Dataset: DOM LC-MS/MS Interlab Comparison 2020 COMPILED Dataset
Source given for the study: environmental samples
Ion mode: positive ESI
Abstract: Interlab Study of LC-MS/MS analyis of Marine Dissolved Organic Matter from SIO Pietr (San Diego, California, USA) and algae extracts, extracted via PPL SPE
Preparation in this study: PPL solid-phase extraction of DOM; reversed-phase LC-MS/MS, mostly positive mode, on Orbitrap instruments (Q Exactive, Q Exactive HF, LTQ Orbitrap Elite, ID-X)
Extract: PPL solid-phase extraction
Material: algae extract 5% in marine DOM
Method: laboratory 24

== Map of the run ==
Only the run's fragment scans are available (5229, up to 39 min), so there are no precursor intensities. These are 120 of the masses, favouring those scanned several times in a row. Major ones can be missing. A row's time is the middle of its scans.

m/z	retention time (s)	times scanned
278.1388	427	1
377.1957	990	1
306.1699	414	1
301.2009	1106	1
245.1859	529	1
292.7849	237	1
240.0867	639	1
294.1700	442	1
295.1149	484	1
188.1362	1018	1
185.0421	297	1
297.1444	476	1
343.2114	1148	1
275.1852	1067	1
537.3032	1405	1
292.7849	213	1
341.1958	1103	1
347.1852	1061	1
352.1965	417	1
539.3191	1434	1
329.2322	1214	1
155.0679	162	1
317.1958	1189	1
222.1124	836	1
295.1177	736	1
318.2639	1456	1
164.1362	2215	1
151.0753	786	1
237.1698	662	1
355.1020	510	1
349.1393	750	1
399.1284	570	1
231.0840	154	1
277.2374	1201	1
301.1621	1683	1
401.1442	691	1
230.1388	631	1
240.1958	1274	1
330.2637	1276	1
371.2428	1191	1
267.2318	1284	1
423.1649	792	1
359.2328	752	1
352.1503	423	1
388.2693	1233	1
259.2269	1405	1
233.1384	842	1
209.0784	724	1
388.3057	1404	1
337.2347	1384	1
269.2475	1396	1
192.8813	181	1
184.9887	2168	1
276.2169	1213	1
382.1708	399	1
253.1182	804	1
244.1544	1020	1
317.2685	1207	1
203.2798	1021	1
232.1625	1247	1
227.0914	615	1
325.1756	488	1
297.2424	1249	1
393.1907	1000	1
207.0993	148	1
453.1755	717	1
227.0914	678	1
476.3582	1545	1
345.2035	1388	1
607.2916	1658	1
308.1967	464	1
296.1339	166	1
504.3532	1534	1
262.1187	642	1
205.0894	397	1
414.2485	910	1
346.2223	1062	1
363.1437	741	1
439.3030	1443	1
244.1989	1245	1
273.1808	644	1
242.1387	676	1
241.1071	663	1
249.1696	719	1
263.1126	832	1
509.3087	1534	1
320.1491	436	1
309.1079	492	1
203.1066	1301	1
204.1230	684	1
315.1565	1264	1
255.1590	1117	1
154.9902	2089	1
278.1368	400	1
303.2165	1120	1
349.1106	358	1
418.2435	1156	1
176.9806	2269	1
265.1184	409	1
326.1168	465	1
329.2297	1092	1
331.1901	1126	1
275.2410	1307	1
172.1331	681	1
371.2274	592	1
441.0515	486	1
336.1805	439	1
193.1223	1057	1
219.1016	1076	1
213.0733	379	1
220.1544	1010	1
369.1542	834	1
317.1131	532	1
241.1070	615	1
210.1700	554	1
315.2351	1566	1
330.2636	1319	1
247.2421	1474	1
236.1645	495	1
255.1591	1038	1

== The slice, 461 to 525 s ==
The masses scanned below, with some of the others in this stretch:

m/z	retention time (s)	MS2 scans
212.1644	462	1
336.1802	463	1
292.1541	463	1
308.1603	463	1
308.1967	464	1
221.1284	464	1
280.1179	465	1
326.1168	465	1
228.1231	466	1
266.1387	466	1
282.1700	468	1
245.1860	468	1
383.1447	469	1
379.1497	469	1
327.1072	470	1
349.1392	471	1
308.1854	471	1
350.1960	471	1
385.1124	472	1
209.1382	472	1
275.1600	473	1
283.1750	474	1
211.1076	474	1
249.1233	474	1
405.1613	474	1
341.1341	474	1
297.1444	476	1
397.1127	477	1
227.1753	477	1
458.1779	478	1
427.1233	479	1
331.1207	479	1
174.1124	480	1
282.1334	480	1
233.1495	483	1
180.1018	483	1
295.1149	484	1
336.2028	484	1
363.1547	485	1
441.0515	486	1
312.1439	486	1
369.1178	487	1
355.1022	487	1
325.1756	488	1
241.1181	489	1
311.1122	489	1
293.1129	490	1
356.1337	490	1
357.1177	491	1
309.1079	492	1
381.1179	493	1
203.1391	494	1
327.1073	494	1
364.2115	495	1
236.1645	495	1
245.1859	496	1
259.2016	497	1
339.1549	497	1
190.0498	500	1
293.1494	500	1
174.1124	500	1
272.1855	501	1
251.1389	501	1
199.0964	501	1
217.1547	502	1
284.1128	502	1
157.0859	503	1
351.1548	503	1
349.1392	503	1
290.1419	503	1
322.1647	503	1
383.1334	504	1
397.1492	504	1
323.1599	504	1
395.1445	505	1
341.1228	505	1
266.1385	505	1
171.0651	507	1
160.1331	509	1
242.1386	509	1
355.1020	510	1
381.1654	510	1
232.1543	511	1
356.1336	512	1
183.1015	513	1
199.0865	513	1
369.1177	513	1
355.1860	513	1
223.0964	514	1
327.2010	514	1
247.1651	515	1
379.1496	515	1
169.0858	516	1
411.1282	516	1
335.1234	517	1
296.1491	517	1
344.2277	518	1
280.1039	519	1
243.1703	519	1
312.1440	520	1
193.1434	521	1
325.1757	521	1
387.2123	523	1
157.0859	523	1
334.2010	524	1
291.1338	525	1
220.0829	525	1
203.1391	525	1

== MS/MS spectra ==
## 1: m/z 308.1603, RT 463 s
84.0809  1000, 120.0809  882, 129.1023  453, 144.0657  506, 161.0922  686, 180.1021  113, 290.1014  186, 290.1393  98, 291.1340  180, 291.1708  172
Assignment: Fragment formulas: 161.0922 C6H13N2O3+, 144.0657 C6H10NO3+, 120.0809 C8H10N+, 84.0809 C5H10N+. Likely formula C15H21N3O4 ([M+H]+, ion C15H22N3O4+). Estimated probability 0.99. Likely class: Carboxylic acids and derivatives.

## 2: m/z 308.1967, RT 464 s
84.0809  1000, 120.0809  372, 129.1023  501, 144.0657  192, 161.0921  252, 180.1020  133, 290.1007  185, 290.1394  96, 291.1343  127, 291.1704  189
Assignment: Likely formula C16H25N3O3 ([M+H]+, ion C16H26N3O3+). Estimated probability 0.98.
Chance of each structure for C16H25N3O3 [M+H]+: COC(=O)C(Cc1ccccc1)NC(=O)C(N)CCCCN (0.44); 2-[[(2R)-2,6-diaminohexanoyl]amino]-4-phenylbutanoic acid, NCCCCC(N)C(=O)NC(CCc1ccccc1)C(=O)O (0.03); something else (0.53)

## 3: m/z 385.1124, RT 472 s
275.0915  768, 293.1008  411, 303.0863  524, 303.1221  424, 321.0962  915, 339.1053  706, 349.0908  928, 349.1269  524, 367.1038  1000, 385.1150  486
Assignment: Mass differences fit 2 H2O to 349.0908, CH2O2 + H2O to 321.0962. Likely formula C17H20O10 ([M+H]+, ion C17H21O10+). Estimated probability 0.83.

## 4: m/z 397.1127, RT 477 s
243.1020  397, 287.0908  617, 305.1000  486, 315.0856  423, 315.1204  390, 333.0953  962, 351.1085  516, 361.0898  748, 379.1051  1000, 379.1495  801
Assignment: Mass differences fit CH2O2 to 351.1085. Likely formula C18H20O10 ([M+H]+, ion C18H21O10+). A better scan would help confirm this. Estimated probability 0.84.

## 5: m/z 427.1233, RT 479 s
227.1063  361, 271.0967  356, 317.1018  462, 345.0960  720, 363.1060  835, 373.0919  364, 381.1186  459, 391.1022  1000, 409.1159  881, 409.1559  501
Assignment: Likely formula C19H22O11 ([M+H]+, ion C19H23O11+). Estimated probability 0.96.

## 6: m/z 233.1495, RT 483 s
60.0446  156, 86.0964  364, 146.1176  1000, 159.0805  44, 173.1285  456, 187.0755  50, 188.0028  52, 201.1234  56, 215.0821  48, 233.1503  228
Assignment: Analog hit: Serylleucine | CC(C)CC(NC(=O)C(N)CO)C(=O)O | [M+H]+ | delta +14.0157 | +CH2. Formula C10H20N2O4, [M+H]+. The scaffold is a hypothesis.

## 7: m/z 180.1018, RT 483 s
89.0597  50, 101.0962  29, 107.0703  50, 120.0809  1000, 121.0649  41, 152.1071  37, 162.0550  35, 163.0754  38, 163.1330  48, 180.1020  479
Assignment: Ion formula C10H14NO2+; adduct and structure open. Estimated probability 1.00.

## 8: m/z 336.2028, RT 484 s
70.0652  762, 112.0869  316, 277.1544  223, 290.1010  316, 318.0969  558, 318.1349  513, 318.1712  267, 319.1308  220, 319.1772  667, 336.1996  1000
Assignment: Assigned ions: 319.1772 C16H23N4O3+, 112.0869 C5H10N3+, 70.0652 C4H8N+. Likely formula C16H25N5O3 ([M+H]+, ion C16H26N5O3+). Estimated probability 0.96.

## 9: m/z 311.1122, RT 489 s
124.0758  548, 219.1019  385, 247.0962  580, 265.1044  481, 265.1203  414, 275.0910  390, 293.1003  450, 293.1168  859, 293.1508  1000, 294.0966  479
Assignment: Mass differences fit 2 H2O to 275.0910, CH2O2 + H2O to 247.0962. Likely formula C15H18O7 ([M+H]+, ion C15H19O7+).

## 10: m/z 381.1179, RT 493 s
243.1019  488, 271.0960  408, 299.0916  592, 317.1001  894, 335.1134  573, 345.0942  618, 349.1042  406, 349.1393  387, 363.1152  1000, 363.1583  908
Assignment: Mass differences fit CH2O2 to 335.1134. No confident formula. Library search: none.

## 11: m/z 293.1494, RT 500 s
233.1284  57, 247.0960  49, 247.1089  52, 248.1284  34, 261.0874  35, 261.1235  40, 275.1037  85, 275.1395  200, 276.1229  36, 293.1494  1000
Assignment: Peaks explained: 275.1395 C15H19N2O3+, 247.0960 C14H15O4+, 233.1284 C13H17N2O2+. Ion formula C15H21N2O4+; adduct and structure open. Estimated probability 0.99.

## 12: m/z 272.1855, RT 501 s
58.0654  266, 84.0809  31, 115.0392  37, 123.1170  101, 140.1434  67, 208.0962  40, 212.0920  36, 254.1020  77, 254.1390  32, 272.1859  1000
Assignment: Likely formula C14H25NO4 ([M+H]+, ion C14H26NO4+). Estimated probability 0.97. Likely class: Fatty Acyls.
Chance of each structure for C14H25NO4 [M+H]+: CC1(C)CC(OC(=O)CCCC(=O)O)CC(C)(C)N1 (0.18); COC(=O)CCC(=O)OC1CC(C)(C)NC(C)(C)C1 (0.07); something else (0.75)

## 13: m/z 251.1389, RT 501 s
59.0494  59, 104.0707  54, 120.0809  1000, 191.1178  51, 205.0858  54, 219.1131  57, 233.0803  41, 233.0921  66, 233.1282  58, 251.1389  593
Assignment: Likely formula C13H18N2O3 ([M+H]+, ion C13H19N2O3+). Estimated probability 0.94. Likely class: Carboxylic acids and derivatives.
Chance of each structure for C13H18N2O3 [M+H]+: COC(=O)C(C)NC(=O)C(N)Cc1ccccc1 (0.13); something else (0.87)

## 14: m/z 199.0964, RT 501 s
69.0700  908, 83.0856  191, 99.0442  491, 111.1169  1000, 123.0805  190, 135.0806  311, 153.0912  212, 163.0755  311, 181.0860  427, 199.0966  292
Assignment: Fragments: 181.0860 C10H13O3+, 111.1169 C8H15+, 99.0442 C5H7O2+, 69.0700 C5H9+. Ion formula C10H15O4+; adduct and structure open. Estimated probability 1.00.

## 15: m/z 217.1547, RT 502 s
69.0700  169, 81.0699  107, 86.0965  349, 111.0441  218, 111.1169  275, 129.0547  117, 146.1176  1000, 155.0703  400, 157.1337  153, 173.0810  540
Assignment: Likely formula C10H20N2O3 ([M+H]+, ion C10H21N2O3+). Estimated probability 1.00. Likely class: Carboxylic acids and derivatives.

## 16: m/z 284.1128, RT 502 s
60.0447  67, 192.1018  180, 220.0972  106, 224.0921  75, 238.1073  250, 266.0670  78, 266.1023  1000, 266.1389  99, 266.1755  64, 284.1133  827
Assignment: Assigned product ions: 266.1023 C13H16NO5+, 238.1073 C12H16NO4+. Likely formula C13H17NO6 ([M+H]+, ion C13H18NO6+). Estimated probability 0.86.

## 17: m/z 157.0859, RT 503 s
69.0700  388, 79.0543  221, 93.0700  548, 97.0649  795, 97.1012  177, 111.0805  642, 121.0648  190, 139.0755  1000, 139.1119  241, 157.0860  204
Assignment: Peaks explained: 139.0755 C8H11O2+, 97.0649 C6H9O+. Ion formula C8H13O3+; adduct and structure open. Estimated probability 0.98.

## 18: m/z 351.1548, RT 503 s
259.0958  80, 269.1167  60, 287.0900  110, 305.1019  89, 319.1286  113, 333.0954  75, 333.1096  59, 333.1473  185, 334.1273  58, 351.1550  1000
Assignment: Mass differences fit CH4O to 319.1286. Ion formula C17H23N2O6+; adduct and structure open. A better scan would help confirm this. Estimated probability 0.98.

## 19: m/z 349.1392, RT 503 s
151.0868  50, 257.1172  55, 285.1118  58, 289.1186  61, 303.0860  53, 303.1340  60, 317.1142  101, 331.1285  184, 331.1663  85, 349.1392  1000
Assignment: Mass differences fit H2O to 331.1285, CH4O to 317.1142, CH2O2 to 303.1340, C2H4O2 to 289.1186. Best ion formula, uncertain: C17H21N2O6+. Estimated probability 0.77.

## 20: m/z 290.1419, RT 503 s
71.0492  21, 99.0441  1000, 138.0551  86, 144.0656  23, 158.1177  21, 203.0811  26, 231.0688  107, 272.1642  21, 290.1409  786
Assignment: Ion formula C13H24NO4S+; adduct and structure open. Estimated probability 0.95.

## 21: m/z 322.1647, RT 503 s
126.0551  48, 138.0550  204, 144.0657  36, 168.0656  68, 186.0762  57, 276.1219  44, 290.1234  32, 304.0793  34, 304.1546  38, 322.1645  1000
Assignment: Fragments: 186.0762 C8H12NO4+, 168.0656 C8H10NO3+, 138.0550 C7H8NO2+. Ion formula C17H24NO5+; adduct and structure open. Estimated probability 0.98.

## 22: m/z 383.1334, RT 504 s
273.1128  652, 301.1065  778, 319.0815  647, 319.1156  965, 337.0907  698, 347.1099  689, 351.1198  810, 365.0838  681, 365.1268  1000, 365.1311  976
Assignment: Mass differences fit C2H6O to 337.0907. Assigned ions: 319.0815 C16H15O7+, 301.1065 C17H17O5+, 273.1128 C16H17O4+. Likely formula C18H22O9 ([M+H]+, ion C18H23O9+). Estimated probability 0.86.

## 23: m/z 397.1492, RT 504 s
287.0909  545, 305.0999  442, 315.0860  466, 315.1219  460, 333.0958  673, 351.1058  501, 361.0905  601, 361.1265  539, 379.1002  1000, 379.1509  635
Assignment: Assigned ions: 315.0860 C17H15O6+, 287.0909 C16H15O5+. Likely formula C19H24O9 ([M+H]+, ion C19H25O9+). Estimated probability 0.94.

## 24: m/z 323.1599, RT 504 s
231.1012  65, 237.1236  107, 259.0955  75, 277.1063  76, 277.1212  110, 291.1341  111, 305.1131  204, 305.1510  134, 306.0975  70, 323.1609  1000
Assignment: Mass differences fit CH4O to 291.1341. No confident formula. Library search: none.

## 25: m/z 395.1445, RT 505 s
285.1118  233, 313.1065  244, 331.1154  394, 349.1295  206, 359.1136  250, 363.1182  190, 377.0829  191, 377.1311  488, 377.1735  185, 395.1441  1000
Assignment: Reads as metal adduct ion. Estimated probability 0.67.

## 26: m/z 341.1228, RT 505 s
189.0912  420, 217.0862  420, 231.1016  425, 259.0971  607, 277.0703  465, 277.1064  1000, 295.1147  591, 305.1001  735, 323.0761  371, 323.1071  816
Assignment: Mass differences fit CH2O2 + H2O to 277.1064. Fragment formulas: 277.1064 C15H17O5+, 277.0703 C14H13O6+, 259.0971 C15H15O4+. Likely formula C16H20O8 ([M+H]+, ion C16H21O8+). Estimated probability 0.90.

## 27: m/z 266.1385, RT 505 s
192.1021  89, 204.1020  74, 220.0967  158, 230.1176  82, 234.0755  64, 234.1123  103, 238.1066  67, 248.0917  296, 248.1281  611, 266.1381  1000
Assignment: Reads as calcium adduct ion (CaC11H25NO2Na+). Estimated probability 0.53.

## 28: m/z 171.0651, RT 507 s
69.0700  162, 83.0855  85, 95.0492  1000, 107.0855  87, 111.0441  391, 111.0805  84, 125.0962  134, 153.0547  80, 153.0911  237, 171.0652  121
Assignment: Assigned ions: 111.0441 C6H7O2+, 95.0492 C6H7O+. Likely formula C8H10O4 ([M+H]+, ion C8H11O4+). Estimated probability 0.85.

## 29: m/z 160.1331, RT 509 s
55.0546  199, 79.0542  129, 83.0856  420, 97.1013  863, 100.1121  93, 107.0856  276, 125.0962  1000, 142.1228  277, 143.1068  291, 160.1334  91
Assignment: Ion formula C8H18NO2+; adduct and structure open. Estimated probability 1.00.

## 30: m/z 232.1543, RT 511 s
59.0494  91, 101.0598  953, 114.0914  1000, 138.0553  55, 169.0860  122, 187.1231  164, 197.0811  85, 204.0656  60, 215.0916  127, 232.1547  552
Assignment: Low-mass fragments fit 114.0914 C6H12NO+, 101.0598 C5H9O2+, 59.0494 C3H7O+. Candidate ion formulas, none certain: C11H22NO4+, score 0.34. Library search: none. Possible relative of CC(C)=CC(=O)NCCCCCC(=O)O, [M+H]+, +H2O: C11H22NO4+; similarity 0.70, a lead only.

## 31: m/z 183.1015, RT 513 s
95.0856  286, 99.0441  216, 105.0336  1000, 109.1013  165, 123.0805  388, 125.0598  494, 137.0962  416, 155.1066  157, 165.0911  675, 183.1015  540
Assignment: Assigned ions: 165.0911 C10H13O2+, 137.0962 C9H13O+, 125.0598 C7H9O2+, 105.0336 C7H5O+. Ion formula C10H15O3+; adduct and structure open. Estimated probability 0.99.

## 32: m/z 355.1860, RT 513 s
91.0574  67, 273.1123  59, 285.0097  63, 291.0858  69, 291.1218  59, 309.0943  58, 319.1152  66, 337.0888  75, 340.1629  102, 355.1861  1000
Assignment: No confident formula. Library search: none.

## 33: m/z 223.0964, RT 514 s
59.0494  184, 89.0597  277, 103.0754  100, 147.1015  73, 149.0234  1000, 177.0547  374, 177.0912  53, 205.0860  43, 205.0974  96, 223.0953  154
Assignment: Likely formula C12H14O4 ([M+H]+, ion C12H15O4+). Estimated probability 0.97.
Chance of each structure for C12H14O4 [M+H]+: Diethyl phthalate, CCOC(=O)c1ccccc1C(=O)OCC (0.18); something else (0.82)

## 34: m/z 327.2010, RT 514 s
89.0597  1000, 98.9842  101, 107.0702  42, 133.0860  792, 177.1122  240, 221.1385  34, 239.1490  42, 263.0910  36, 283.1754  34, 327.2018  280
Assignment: Ion formula C14H31O8+; adduct and structure open. Estimated probability 1.00.

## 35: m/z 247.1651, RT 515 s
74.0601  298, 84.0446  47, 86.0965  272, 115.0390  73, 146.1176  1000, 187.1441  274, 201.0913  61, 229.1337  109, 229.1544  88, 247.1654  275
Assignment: Ion formula C11H23N2O4+; adduct and structure open. Estimated probability 1.00.

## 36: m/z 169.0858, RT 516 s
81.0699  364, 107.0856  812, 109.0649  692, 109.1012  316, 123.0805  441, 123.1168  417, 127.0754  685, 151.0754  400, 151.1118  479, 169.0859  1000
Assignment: Ion formula C9H13O3+; adduct and structure open. Possibly formed in the source. Estimated probability 0.99.

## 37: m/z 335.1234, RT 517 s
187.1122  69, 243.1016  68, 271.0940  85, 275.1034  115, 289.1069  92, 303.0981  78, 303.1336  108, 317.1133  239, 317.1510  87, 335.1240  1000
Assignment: Assigned product ions: 317.1133 C16H17N2O5+, 303.0981 C15H15N2O5+, 275.1034 C14H15N2O4+. Level 4: C16H19N2O6+.

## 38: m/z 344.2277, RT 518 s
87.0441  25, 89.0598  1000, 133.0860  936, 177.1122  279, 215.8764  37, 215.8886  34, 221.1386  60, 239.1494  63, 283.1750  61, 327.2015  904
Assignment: Fragments: 327.2015 C14H31O8+, 133.0860 C6H13O3+, 89.0598 C4H9O2+. [M+NH4]+ of C14H30O8: heptaethylene glycol, OCCOCCOCCOCCOCCOCCOCCO. Estimated probability 0.95.
Chance of each structure for C14H30O8 [M+NH4]+: heptaethylene glycol, OCCOCCOCCOCCOCCOCCOCCO (0.95); something else (0.05)

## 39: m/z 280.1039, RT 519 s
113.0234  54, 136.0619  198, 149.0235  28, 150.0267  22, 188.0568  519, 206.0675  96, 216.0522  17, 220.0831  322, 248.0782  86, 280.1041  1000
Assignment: Fragments: 220.0831 C9H10N5O2+, 206.0675 C8H8N5O2+, 188.0568 C8H6N5O+, 136.0619 C5H6N5+. Likely formula C11H13N5O4 ([M+H]+, ion C11H14N5O4+). Estimated probability 0.97. Likely class: Carboxylic acids and derivatives.
Chance of each structure for C11H13N5O4 [M+H]+: COC(=O)CC(Nc1ncnc2nc[nH]c12)C(=O)OC (in silico) (0.17); something else (0.83)

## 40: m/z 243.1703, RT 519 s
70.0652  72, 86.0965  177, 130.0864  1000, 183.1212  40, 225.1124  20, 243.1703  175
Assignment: Assigned ions: 130.0864 C6H12NO2+, 86.0965 C5H12N+, 70.0652 C4H8N+. Likely formula C12H22N2O3 ([M+H]+, ion C12H23N2O3+). Estimated probability 0.96.
Chance of each structure for C12H22N2O3 [M+H]+: CCC(C)C(N)C(=O)N1CCCC1C(=O)OC (in silico) (0.13); something else (0.87)

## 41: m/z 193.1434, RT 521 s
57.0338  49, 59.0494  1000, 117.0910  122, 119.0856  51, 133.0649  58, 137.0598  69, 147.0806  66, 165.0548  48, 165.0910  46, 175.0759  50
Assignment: Likely formula C9H20O4 ([M+H]+, ion C9H21O4+). Estimated probability 0.96.
Chance of each structure for C9H20O4 [M+H]+: 2-[2-(2-hydroxypropoxy)propoxy]propan-1-ol, CC(O)COC(C)COC(C)CO (0.21); 3-[3-(3-hydroxypropoxy)propoxy]propan-1-ol, OCCCOCCCOCCCO (0.07); something else (0.72)

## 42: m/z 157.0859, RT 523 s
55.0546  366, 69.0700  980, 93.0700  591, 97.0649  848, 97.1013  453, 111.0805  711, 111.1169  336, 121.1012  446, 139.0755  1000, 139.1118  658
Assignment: Ion formula C8H13O3+; adduct and structure open. Estimated probability 0.99.

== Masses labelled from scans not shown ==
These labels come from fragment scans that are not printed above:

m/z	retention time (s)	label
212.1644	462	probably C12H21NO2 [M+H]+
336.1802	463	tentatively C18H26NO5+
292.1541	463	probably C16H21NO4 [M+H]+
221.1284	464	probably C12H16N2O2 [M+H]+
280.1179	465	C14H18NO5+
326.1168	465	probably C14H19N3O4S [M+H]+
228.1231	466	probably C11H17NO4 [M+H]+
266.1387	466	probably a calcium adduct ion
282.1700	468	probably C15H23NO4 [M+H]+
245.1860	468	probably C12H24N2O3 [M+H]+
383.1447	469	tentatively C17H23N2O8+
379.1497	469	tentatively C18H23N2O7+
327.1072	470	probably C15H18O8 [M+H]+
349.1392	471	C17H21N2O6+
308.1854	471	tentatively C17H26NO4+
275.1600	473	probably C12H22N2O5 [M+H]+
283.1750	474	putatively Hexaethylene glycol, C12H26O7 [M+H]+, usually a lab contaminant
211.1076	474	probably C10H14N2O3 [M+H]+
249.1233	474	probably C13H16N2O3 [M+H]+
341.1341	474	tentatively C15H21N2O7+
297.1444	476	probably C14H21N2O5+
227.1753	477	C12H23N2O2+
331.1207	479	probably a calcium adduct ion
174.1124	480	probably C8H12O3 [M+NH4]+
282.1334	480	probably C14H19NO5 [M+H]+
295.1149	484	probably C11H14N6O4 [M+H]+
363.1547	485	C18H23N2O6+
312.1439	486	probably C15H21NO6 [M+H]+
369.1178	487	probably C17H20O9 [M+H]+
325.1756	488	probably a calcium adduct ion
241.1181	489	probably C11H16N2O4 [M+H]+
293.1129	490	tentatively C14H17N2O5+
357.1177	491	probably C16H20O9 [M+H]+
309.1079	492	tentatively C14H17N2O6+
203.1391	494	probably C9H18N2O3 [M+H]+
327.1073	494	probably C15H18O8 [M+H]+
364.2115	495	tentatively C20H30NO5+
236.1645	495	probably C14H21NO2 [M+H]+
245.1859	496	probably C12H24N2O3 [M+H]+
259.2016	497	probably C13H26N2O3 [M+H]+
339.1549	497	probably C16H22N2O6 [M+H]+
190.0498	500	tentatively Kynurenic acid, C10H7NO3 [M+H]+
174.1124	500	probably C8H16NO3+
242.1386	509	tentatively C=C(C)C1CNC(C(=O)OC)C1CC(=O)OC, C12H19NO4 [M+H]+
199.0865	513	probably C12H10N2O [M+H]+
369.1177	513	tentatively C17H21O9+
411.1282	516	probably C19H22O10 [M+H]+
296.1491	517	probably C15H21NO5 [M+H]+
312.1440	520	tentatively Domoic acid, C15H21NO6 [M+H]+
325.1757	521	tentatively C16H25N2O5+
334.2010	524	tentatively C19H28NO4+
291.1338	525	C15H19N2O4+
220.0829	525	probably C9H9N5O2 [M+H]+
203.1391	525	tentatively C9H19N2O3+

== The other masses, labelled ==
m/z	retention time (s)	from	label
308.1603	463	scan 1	probably C15H21N3O4 [M+H]+
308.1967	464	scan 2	probably C16H25N3O3 [M+H]+
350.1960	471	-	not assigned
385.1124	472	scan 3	probably C17H20O10 [M+H]+
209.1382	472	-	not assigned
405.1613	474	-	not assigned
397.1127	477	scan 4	probably C18H20O10 [M+H]+
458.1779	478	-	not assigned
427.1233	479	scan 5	probably C19H22O11 [M+H]+
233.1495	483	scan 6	probably C10H20N2O4 [M+H]+
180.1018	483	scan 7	C10H14NO2+
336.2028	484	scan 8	probably C16H25N5O3 [M+H]+
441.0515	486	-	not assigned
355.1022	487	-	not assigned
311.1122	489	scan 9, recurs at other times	probably C15H18O7 [M+H]+ (perhaps background, or a peak's tail)
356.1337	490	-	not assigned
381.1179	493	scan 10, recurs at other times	not assigned (perhaps background, or a peak's tail)
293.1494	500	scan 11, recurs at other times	C15H21N2O4+ (perhaps background, or a peak's tail)
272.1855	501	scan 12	probably C14H25NO4 [M+H]+
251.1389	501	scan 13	probably C13H18N2O3 [M+H]+
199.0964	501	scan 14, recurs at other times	C10H15O4+ (perhaps background, or a peak's tail)
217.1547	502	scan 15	probably C10H20N2O3 [M+H]+
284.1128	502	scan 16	probably C13H17NO6 [M+H]+
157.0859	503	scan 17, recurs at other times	C8H13O3+ (perhaps background, or a peak's tail)
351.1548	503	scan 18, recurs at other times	probably C17H23N2O6+ (perhaps background, or a peak's tail)
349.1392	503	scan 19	tentatively C17H21N2O6+
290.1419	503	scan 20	C13H24NO4S+
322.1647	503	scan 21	C17H24NO5+
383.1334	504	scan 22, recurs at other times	probably C18H22O9 [M+H]+ (perhaps background, or a peak's tail)
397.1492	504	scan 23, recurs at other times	probably C19H24O9 [M+H]+ (perhaps background, or a peak's tail)
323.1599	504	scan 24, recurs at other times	not assigned (perhaps background, or a peak's tail)
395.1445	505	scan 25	probably a metal adduct ion
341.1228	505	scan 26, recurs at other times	probably C16H20O8 [M+H]+ (perhaps background, or a peak's tail)
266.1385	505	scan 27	probably a calcium adduct ion
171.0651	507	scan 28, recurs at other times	probably C8H10O4 [M+H]+ (perhaps background, or a peak's tail)
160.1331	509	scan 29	C8H18NO2+
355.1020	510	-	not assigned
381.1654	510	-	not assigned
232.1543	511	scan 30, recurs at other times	not assigned (perhaps background, or a peak's tail)
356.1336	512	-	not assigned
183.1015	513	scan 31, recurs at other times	C10H15O3+ (perhaps background, or a peak's tail)
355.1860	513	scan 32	not assigned
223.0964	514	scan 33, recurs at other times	probably C12H14O4 [M+H]+ (perhaps background, or a peak's tail)
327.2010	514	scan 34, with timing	probably [M+H]+ of the molecule that gives 344.2277 (heptaethylene glycol), usually a lab contaminant
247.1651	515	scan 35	C11H23N2O4+
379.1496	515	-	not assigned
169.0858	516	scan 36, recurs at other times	C9H13O3+ (perhaps background, or a peak's tail)
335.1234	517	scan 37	C16H19N2O6+
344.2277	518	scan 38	heptaethylene glycol, C14H30O8 [M+NH4]+, usually a lab contaminant
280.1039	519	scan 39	probably C11H13N5O4 [M+H]+
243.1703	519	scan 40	probably C12H22N2O3 [M+H]+
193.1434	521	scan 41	probably C9H20O4 [M+H]+
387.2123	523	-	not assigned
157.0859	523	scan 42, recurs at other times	C8H13O3+ (perhaps background, or a peak's tail)

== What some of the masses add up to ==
- At 518 s, 2 masses probably come from one molecule, heptaethylene glycol (C14H30O8), usually a lab contaminant: 344.2277 [M+NH4]+ and 327.2010 [M+H]+.